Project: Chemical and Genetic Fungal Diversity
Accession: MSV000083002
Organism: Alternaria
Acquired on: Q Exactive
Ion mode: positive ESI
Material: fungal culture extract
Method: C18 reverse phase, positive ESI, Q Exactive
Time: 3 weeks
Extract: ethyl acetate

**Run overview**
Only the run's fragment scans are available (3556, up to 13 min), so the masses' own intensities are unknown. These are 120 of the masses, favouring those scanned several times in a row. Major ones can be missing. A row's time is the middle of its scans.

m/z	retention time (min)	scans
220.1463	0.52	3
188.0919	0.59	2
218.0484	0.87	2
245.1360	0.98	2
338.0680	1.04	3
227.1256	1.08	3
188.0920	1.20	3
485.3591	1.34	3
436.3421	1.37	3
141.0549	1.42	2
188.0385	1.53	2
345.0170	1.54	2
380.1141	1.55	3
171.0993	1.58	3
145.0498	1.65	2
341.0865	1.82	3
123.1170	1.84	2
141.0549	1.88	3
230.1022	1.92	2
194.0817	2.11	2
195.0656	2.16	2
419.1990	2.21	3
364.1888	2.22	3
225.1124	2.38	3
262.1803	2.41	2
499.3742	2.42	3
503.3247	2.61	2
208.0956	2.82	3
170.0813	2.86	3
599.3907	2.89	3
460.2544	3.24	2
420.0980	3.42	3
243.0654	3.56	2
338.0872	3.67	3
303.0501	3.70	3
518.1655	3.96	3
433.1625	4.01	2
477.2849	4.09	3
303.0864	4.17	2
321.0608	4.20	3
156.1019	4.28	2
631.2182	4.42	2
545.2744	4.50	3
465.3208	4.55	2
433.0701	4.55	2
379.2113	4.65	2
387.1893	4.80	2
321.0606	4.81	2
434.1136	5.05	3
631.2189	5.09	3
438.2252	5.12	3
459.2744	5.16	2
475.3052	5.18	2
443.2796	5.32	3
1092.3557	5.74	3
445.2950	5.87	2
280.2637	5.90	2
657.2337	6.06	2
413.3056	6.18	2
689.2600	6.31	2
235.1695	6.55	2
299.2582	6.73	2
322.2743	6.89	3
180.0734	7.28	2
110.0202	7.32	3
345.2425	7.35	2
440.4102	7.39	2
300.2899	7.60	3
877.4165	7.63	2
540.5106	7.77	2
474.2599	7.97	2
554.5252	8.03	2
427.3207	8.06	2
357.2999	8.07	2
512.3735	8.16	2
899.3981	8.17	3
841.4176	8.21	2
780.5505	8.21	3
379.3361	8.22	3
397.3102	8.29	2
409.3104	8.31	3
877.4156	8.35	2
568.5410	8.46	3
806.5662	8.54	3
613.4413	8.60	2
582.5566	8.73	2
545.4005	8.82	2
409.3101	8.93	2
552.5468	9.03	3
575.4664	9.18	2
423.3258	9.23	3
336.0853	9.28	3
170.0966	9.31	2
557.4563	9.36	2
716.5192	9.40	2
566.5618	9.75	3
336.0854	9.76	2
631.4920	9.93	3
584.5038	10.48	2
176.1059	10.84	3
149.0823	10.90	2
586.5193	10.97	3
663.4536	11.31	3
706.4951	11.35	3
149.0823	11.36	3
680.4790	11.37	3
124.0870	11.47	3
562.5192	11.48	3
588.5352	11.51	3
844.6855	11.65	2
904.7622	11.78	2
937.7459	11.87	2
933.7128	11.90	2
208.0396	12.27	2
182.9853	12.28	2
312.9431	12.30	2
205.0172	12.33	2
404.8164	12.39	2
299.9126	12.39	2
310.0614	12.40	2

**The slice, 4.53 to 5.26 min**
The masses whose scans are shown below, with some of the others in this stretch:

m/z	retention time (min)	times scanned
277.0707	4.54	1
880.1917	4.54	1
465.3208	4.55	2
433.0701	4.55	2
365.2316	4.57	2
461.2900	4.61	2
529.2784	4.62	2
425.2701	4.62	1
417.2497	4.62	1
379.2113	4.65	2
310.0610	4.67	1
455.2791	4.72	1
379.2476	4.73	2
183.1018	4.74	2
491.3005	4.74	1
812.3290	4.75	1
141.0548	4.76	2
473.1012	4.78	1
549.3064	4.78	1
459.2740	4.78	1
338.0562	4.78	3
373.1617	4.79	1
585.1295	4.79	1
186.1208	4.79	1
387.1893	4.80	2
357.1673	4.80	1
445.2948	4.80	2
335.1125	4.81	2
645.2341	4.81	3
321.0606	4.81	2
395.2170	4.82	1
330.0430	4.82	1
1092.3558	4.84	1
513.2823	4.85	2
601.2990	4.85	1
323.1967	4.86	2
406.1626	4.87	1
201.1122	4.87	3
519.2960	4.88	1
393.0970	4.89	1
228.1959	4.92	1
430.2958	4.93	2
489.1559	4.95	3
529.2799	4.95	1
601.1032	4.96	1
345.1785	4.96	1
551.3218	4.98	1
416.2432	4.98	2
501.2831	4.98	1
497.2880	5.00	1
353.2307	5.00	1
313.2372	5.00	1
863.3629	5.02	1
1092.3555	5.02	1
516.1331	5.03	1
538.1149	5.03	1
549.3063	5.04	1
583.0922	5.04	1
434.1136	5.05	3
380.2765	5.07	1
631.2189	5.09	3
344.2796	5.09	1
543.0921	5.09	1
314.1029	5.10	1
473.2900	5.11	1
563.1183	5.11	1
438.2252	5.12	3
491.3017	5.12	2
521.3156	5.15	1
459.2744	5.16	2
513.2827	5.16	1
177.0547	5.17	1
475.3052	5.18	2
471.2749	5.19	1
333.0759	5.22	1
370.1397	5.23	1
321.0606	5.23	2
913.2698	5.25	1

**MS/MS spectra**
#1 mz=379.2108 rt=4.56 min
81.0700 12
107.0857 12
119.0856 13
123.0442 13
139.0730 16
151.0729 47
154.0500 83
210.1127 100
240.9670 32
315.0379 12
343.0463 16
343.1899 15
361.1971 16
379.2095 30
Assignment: Neutral losses: 2 H2O to 343.1899. The ion is C21H31O6+. A better scan would help confirm this. Much of the strong signal is not assigned to this ion.

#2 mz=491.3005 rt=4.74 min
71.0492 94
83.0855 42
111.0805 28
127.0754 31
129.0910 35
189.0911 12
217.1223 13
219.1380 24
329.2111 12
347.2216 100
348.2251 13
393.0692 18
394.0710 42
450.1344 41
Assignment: Ion formula probably C28H43O7+. (p = 0.81)

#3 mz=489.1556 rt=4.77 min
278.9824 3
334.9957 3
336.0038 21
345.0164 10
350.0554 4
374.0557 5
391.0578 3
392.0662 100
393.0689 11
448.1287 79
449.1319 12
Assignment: Unassigned.

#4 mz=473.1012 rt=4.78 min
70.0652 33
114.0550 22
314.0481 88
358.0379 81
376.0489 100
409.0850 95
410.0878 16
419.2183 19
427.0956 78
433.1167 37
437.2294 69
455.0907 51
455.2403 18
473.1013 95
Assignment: Neutral losses: H2O to 455.0907, CH2O2 to 427.0956, CH2O2 + H2O to 409.0850. C22H21N2O8S+; most likely C22H20N2O8S as [M+H]+. No structure assigned. (p = 0.78)

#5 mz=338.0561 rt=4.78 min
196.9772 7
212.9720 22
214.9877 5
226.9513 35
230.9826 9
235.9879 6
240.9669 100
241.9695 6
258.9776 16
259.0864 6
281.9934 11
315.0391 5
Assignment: Likely inorganic or metal-containing ion. (p = 0.80)

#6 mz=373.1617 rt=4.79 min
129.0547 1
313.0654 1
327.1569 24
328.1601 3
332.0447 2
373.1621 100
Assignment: Neutral losses: CH2O2 to 327.1569. Ion formula probably C19H26NaO6+. (p = 0.66)

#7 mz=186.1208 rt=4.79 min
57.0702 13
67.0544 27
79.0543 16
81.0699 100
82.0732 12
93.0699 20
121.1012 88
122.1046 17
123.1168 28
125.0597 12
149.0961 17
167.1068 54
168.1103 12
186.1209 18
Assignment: C10H17O3+; most likely C10H16O3 as [M+H]+. No structure assigned. The selected precursor is its M+1 isotope peak. (p = 0.88)

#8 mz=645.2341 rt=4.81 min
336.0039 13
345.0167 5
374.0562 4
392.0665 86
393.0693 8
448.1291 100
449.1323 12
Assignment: Ion formula probably C33H39O13+. The selected precursor is its M+2 isotope peak.

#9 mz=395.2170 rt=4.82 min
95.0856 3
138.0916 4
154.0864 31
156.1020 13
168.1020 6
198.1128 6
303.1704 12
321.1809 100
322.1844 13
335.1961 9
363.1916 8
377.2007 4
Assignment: Small ions: 168.1020 C9H14NO2+, 156.1020 C8H14NO2+, 154.0864 C8H12NO2+. Ranked ion formulas (unconfirmed): C20H31N2O6+, score 0.11.

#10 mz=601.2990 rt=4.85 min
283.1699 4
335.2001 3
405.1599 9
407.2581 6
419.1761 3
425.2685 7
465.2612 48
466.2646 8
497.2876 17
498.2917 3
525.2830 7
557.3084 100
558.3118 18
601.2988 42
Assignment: Neutral losses: CO2 to 557.3084. C31H46NaO10+; most likely C31H46O10 as [M+Na]+. No structure assigned. (p = 0.78)

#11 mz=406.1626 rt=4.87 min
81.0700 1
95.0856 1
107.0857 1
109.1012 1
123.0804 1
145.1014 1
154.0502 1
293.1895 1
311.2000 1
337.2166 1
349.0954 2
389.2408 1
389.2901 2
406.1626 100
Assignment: The ion is C22H25NNaO5+. This ion alone may not settle the call. (p = 0.96)

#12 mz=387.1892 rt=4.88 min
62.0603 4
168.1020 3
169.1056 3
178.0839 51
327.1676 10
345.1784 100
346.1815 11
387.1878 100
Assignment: Neutral losses: C2H2O to 345.1784, C2H4O2 to 327.1676. Ranked ion formulas (unconfirmed): C19H28N2NaO5+, score 0.12.

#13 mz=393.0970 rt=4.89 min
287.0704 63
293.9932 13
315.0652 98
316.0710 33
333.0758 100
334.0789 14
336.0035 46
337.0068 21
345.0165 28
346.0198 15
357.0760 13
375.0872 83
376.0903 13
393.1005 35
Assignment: Neutral losses: H2O to 375.0872, 2 H2O to 357.0760, C2H4O2 to 333.0758. C22H17O7+; most likely C22H16O7 as [M+H]+. No structure assigned. (p = 0.82)

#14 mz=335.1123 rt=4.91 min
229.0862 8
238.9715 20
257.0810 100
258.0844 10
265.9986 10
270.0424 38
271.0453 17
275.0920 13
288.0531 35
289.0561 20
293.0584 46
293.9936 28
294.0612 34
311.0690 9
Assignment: Neutral losses: C2H4O2 to 275.0920. C17H19O7+; most likely C17H18O7 as [M+H]+. No structure assigned. Much of the strong signal is not assigned to this ion.

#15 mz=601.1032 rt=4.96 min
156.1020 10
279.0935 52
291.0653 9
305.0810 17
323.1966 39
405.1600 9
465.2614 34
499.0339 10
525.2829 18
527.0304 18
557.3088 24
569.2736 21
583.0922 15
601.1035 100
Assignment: Neutral losses: H2O to 583.0922. Small ions: 156.1020 C8H14NO2+.

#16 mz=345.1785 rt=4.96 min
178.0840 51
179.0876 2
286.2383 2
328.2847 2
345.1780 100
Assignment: Ion formula probably C17H26N2NaO4+. This ion alone may not settle the call. (p = 0.81)

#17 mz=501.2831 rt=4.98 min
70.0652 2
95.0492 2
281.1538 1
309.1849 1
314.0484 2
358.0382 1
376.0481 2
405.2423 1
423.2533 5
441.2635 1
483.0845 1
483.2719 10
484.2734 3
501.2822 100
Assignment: Neutral losses: H2O to 483.2719. Small ions: 95.0492 C6H7O+, 70.0652 C4H8N+. Often a marker: 70.0652 (proline immonium); isomers are possible.

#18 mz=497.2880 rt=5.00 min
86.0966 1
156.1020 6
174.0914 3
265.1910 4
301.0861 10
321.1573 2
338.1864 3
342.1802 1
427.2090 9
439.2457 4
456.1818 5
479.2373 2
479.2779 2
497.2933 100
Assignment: Neutral losses: H2O to 479.2779. Small ions: 156.1020 C8H14NO2+, 86.0966 C5H12N+.

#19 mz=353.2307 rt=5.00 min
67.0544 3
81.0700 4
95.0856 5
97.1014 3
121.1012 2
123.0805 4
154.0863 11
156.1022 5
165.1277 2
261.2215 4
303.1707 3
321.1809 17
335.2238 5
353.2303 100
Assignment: C18H34NaO5+; most likely C18H34O5 as [M+Na]+. No structure assigned.

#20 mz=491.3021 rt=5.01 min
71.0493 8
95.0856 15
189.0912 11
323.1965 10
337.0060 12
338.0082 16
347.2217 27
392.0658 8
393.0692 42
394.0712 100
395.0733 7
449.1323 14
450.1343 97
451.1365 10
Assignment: Ion formula probably C28H43O7+. A better scan would help confirm this. Much of the strong signal is not assigned to this ion.

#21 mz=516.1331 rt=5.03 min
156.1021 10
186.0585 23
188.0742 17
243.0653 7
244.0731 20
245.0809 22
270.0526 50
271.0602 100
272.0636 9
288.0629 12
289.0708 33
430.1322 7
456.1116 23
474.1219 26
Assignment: Neutral losses: C2H2O to 474.1219, C2H4O2 to 456.1116. Small ions: 156.1021 C8H14NO2+. Ranked ion formulas (unconfirmed): C25H26NO9S+, score 0.21.

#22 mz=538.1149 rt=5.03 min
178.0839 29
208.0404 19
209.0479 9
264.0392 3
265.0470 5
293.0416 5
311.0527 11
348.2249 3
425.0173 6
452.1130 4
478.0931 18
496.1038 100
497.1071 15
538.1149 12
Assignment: Neutral losses: C2H2O to 496.1038, C2H4O2 to 478.0931.

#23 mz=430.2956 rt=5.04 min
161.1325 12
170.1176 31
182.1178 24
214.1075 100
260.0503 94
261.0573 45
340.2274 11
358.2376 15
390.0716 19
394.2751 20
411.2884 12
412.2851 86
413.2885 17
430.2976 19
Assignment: Neutral losses: H2O to 412.2851, 2 H2O to 394.2751. Likely CCC(C)c1c(O)c(C(=O)C2C3C(C)CC(C)CC3C=CC2C2(C)OC2C)c(O)n1C or a close isomer (C26H39NO4, [M+H]+). (p = 0.76).
Ranked candidates for C26H39NO4 [M+H]+:
- CCC(C)c1c(O)c(C(=O)C2C3C(C)CC(C)CC3C=CC2C2(C)OC2C)c(O)n1C, p=0.20
- other, p=0.80

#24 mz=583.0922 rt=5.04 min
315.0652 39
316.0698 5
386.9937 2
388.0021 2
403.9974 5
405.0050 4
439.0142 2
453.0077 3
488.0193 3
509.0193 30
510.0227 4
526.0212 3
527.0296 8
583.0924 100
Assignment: Neutral losses: C4H8 to 527.0296. Ranked ion formulas (unconfirmed): C24H28BrN2O10+, score 0.14.

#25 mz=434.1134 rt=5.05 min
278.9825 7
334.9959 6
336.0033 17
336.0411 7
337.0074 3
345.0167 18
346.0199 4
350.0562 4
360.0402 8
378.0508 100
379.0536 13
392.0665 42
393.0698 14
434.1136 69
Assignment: Neutral losses: C3H6 to 392.0665, C4H8 to 378.0508.

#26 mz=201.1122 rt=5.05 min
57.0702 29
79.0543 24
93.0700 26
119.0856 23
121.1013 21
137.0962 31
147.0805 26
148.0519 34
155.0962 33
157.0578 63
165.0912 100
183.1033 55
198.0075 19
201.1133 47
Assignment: Neutral losses: 2 H2O to 165.0912, 3 H2O to 147.0805, CH2O2 + H2O to 137.0962. C10H17O4+; most likely C10H16O4 as [M+H]+. No structure assigned. (p = 0.79)

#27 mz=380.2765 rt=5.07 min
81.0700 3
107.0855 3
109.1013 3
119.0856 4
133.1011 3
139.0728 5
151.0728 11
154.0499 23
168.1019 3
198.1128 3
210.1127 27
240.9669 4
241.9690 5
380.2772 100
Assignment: Ion formula probably C20H39NNaO4+. This ion alone may not settle the call.

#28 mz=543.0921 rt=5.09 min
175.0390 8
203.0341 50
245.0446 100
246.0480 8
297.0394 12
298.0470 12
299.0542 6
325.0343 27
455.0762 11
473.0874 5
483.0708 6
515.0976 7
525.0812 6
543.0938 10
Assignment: C29H19O11+; most likely C29H18O11 as [M+H]+. No structure assigned. (p = 0.89)

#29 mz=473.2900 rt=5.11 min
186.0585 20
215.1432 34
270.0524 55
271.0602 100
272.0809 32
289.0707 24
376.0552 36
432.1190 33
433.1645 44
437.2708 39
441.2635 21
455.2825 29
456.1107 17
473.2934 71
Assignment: Neutral losses: CH4O to 441.2635.

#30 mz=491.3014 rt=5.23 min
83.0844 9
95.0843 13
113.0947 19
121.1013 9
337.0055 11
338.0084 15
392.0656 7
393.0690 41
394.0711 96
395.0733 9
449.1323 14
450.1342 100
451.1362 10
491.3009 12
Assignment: The ion is C28H43O7+. A better scan would help confirm this. Much of the strong signal is not assigned to this ion.

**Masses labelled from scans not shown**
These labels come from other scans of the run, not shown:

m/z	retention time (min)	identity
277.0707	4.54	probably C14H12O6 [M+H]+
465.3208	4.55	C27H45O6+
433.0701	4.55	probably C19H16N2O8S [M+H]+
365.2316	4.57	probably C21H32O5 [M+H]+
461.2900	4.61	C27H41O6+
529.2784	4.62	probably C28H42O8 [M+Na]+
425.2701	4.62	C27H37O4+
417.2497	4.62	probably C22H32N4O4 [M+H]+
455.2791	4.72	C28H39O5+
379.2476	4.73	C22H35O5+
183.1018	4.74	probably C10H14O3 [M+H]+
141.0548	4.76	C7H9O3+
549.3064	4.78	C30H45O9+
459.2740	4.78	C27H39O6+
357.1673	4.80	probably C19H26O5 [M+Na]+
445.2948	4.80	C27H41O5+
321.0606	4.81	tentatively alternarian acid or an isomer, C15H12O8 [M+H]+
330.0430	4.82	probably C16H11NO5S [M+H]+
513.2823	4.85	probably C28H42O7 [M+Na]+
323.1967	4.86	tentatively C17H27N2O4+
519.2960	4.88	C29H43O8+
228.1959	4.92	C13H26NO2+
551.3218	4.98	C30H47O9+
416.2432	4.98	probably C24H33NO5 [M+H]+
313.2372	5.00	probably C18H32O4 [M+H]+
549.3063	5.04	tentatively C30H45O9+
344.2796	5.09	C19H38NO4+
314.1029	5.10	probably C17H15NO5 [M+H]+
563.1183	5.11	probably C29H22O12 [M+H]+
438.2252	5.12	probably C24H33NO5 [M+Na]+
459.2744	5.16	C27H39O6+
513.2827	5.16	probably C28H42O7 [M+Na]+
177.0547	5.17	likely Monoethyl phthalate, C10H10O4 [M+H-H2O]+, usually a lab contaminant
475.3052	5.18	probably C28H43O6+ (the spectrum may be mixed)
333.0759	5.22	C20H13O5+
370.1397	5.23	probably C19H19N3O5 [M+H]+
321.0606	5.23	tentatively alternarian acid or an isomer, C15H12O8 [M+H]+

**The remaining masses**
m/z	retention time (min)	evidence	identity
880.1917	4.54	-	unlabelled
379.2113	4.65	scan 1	probably C21H31O6+ (the spectrum may be mixed)
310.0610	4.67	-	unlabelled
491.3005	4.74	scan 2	tentatively C28H43O7+
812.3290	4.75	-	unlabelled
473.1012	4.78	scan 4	probably C22H20N2O8S [M+H]+
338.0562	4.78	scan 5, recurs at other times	probably an inorganic or metal-containing ion (perhaps background, or a peak's tail)
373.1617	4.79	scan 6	tentatively C19H26NaO6+
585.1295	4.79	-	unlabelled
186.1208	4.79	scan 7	perhaps an isotope peak of C10H17O3+
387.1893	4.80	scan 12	unlabelled
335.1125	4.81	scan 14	probably C17H18O7 [M+H]+ (the spectrum may be mixed)
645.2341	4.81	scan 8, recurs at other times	perhaps an isotope peak of C33H39O13+ (perhaps background, or a peak's tail)
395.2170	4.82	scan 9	unlabelled
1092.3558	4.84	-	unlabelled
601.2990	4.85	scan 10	probably C31H46O10 [M+Na]+
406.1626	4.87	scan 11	probably C22H25NNaO5+
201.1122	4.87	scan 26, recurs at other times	probably C10H16O4 [M+H]+ (perhaps background, or a peak's tail)
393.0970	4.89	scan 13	probably C22H16O7 [M+H]+
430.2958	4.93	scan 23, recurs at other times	likely CCC(C)c1c(O)c(C(=O)C2C3C(C)CC(C)CC3C=CC2C2(C)OC2C)c(O)n1C or an isomer, C26H39NO4 [M+H]+ (perhaps background, or a peak's tail)
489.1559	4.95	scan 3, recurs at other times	unlabelled (perhaps background, or a peak's tail)
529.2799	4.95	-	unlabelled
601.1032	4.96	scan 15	unlabelled
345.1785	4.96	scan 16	tentatively C17H26N2NaO4+
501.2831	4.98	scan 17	unlabelled
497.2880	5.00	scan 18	unlabelled
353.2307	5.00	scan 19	probably C18H34O5 [M+Na]+
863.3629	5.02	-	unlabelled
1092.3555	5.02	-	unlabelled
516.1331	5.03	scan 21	unlabelled
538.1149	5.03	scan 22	unlabelled
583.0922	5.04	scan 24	unlabelled
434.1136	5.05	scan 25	unlabelled
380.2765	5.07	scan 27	tentatively C20H39NNaO4+
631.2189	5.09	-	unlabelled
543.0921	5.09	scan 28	probably C29H18O11 [M+H]+
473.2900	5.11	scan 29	unlabelled
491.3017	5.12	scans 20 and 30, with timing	probably [M+H]+ of the molecule that gives 513.2827 (C28H42O7)
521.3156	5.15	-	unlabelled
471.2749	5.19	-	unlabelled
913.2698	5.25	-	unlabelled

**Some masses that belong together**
- At 5.16 min, 2 masses probably come from one molecule, C28H42O7: 513.2827 [M+Na]+ and 491.3017 [M+H]+.